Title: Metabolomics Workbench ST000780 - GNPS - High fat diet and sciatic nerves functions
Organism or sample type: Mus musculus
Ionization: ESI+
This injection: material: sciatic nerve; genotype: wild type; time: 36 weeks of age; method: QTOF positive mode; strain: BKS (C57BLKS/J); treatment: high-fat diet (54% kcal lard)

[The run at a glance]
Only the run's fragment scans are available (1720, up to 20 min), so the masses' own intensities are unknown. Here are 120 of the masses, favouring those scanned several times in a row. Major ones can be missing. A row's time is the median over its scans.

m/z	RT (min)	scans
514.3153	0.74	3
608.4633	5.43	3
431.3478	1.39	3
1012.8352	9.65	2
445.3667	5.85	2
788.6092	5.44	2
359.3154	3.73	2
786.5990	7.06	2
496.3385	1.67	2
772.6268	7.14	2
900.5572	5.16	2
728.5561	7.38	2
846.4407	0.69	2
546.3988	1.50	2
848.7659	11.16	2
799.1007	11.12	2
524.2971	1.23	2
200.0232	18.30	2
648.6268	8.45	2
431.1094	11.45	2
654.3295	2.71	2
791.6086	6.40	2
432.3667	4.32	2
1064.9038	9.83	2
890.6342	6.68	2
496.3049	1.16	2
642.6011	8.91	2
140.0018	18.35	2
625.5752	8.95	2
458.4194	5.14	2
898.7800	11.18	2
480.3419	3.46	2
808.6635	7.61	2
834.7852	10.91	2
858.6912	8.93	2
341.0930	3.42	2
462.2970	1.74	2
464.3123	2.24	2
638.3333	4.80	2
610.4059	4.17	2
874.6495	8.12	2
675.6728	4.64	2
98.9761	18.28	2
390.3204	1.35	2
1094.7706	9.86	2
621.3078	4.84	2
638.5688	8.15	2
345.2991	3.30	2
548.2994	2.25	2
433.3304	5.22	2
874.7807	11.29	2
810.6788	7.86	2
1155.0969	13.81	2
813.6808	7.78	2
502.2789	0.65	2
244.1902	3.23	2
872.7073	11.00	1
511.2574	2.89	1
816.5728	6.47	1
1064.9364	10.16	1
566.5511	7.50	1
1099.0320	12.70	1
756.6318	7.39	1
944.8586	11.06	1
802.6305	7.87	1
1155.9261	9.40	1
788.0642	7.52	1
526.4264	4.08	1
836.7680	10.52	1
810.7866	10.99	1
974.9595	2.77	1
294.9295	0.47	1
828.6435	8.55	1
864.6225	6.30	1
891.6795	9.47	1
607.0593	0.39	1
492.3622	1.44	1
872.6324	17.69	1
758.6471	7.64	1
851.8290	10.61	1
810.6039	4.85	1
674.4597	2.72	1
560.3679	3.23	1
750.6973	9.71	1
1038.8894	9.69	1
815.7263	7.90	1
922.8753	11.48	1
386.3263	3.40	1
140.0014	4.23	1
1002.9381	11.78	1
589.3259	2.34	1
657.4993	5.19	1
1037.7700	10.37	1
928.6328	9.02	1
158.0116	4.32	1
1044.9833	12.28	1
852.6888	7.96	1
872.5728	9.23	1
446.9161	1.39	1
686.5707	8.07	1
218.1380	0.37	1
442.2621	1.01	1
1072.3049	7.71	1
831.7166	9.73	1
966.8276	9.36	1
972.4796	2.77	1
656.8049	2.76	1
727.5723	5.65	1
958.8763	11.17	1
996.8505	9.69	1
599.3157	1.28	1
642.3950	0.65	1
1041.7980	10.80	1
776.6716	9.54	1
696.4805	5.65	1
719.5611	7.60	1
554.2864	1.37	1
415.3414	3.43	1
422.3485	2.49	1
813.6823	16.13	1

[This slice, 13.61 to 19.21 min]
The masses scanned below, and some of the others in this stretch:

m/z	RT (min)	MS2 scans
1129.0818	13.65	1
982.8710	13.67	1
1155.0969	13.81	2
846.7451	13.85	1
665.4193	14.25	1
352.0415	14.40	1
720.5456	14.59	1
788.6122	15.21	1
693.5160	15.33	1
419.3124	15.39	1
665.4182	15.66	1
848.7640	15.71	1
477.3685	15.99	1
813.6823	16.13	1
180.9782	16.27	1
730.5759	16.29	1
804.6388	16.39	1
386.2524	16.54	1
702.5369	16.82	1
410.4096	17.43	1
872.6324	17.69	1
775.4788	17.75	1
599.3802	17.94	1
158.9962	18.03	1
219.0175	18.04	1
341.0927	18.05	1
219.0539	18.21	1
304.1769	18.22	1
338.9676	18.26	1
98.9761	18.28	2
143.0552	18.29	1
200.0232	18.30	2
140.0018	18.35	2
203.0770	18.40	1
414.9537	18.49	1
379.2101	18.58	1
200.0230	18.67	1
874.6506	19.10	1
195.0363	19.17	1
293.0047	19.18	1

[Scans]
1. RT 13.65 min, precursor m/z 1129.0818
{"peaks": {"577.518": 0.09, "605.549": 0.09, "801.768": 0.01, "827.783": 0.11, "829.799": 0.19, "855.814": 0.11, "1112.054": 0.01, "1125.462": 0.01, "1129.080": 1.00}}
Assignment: Likely formula C73H138O6 ([M+NH4]+, ion C73H142NO6+). Estimated probability 0.99. Class: Glycerolipids.
Peaks: m/z 827.783 C55H103O4+; m/z 829.799 C55H105O4+; m/z 855.814 C57H107O4+; m/z 1112.054 C73H139O6+ loss of NH3; m/z 1129.080 precursor

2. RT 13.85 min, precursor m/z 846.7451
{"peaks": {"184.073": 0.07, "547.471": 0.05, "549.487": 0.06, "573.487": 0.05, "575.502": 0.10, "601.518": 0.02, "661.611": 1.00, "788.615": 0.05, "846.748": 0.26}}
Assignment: Likely formula C53H96O6 ([M+NH4]+, ion C53H100NO6+). Estimated probability 0.97.
Peaks: m/z 547.471 C35H63O4+; m/z 549.487 C35H65O4+; m/z 573.487 C37H65O4+; m/z 575.502 C37H67O4+; m/z 661.611 C43H81O4+ loss of C10H19NO2; m/z 846.748 precursor

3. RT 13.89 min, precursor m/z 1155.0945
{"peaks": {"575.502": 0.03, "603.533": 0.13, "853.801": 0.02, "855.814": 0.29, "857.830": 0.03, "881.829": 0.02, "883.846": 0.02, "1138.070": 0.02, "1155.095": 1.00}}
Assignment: Likely formula C75H140O6 ([M+NH4]+, ion C75H144NO6+). Estimated probability 0.95. Class: Glycerolipids.
Peaks: m/z 853.801 C57H105O4+; m/z 855.814 C57H107O4+; m/z 857.830 C57H109O4+; m/z 881.829 C59H109O4+; m/z 883.846 C59H111O4+; m/z 1138.070 C75H141O6+ loss of NH3; m/z 1155.095 precursor

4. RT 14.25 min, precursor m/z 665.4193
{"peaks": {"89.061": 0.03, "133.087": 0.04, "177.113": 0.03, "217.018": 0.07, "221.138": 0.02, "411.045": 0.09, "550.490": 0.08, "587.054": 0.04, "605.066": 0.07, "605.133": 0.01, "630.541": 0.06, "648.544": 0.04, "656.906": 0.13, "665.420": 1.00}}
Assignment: Fragments with one fitting formula: 133.087 C6H13O3+, 89.061 C4H9O2+. Possible markers: 133.087 (polyethylene glycol unit), 89.061 (polyethylene glycol unit).

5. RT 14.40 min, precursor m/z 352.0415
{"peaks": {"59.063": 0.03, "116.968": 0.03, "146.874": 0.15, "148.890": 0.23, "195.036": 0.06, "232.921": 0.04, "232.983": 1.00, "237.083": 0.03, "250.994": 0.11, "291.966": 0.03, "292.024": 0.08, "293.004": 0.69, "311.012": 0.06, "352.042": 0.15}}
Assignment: Ranked ion formulas (unconfirmed): C14H14N3O4S2+, score 0.42.

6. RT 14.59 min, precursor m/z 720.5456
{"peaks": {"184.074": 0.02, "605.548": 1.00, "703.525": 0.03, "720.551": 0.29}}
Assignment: Ranked ion formulas (unconfirmed): C39H80NO6P2+, score 0.18.

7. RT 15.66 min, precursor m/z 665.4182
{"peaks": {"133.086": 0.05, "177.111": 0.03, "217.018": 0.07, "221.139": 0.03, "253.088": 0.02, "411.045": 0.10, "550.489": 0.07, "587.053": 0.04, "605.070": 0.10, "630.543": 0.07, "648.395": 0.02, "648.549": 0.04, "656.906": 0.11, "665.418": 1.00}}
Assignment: Precursor loses NH3 to 648.395.

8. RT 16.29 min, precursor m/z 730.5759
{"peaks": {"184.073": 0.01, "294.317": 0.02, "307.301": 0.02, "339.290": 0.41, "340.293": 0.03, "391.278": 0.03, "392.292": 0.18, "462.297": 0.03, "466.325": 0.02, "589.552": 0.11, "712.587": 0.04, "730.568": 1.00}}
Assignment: C41H80NO7P, [M+H]+: PE O-36:2 or an isomer (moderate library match).
Peaks: m/z 294.317 C20H40N+; m/z 339.290 C21H39O3+; m/z 392.292 C20H43NO4P+; m/z 462.297 C23H45NO6P+; m/z 730.568 precursor

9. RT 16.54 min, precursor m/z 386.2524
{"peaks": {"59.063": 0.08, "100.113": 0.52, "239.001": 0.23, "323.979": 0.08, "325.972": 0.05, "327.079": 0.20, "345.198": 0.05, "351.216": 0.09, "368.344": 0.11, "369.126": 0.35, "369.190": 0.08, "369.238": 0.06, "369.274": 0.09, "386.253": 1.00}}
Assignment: Precursor loses H2O + NH3 to 351.216. Fragments with one fitting formula: 100.113 C6H14N+.

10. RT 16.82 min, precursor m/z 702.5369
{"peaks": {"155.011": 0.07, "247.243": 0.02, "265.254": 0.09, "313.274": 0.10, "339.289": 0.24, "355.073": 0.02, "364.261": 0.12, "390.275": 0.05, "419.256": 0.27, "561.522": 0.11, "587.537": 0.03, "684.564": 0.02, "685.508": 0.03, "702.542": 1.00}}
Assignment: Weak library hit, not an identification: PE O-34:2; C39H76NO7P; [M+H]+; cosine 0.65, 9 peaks. Ranked ion formulas (unconfirmed): C41H72N3O6+, score 0.36. Precursor loses C2H8NO4P to 561.522.

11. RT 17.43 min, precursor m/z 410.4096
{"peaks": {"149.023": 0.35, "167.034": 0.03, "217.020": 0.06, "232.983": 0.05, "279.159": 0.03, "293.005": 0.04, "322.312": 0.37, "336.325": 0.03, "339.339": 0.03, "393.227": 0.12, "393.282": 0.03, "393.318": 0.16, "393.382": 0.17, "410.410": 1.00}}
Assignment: Likely formula C25H51N3O ([M+H]+, ion C25H52N3O+).

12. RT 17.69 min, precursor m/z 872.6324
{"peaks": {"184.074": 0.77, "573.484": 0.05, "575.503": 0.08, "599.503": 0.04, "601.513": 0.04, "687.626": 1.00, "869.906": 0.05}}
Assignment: Fragments are those of a phosphatidylserine. Mass fits PS 42:2, C48H90NO10P, as [M+H]+.
Peaks: m/z 575.503 C37H67O4+

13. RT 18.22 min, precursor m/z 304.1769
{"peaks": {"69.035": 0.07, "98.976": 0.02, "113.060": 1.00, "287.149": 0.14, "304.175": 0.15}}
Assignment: Tentatively C=C(C)C(=O)OCCOCCOCCOC(=O)C(=C)C or a related isomer (C14H22O6, [M+NH4]+). Estimated probability 0.52. Class: Carboxylic acids and derivatives.
Candidates for C14H22O6 [M+NH4]+, with the chance of each: C=C(C)C(=O)OCCOCCOCCOC(=O)C(=C)C 0.47; something else 0.53
Peaks: m/z 113.060 C6H9O2+ loss of C8H17NO4; m/z 287.149 C14H23O6+ loss of NH3; m/z 304.175 precursor

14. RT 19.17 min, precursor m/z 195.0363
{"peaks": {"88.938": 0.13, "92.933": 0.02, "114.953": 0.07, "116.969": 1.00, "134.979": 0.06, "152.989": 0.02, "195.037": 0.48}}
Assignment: Likely inorganic or metal-containing ion. Estimated probability 0.80.

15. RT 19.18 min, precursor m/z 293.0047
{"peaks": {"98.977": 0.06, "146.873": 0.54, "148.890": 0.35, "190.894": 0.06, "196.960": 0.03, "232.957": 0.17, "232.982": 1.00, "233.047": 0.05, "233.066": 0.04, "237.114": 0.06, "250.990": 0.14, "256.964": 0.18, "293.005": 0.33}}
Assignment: Likely inorganic or metal-containing ion. Estimated probability 0.80.

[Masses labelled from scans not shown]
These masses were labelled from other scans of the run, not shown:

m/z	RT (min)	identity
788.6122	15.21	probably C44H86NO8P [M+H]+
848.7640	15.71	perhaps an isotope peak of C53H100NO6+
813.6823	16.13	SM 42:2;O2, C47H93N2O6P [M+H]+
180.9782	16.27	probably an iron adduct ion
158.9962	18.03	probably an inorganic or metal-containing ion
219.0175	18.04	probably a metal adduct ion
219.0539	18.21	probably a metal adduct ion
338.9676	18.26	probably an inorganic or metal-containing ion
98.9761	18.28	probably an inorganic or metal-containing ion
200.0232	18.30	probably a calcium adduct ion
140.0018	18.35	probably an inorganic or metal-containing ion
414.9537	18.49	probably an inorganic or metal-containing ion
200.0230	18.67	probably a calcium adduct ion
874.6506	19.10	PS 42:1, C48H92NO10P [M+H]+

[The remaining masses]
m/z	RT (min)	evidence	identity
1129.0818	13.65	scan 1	probably C73H138O6 [M+NH4]+
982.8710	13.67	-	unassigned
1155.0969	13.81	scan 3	probably C75H140O6 [M+NH4]+
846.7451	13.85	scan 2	probably C53H96O6 [M+NH4]+
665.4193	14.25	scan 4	unassigned
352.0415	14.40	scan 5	unassigned
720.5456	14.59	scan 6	unassigned
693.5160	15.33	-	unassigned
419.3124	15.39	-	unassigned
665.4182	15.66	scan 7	unassigned
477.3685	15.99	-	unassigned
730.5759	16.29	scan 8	tentatively PE O-36:2 or an isomer, C41H80NO7P [M+H]+
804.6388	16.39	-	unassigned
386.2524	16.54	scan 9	unassigned
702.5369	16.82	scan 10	unassigned
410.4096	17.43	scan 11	probably C25H51N3O [M+H]+
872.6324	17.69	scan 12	PS 42:2, C48H90NO10P [M+H]+
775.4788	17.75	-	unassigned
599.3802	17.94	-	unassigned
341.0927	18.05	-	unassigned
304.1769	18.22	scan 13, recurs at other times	tentatively C=C(C)C(=O)OCCOCCOCCOC(=O)C(=C)C or an isomer, C14H22O6 [M+NH4]+, usually a lab contaminant (perhaps background, or a peak's tail)
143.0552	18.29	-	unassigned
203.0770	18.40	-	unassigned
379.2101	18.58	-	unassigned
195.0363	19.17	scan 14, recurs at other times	probably an inorganic or metal-containing ion (perhaps background, or a peak's tail)
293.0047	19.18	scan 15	probably an inorganic or metal-containing ion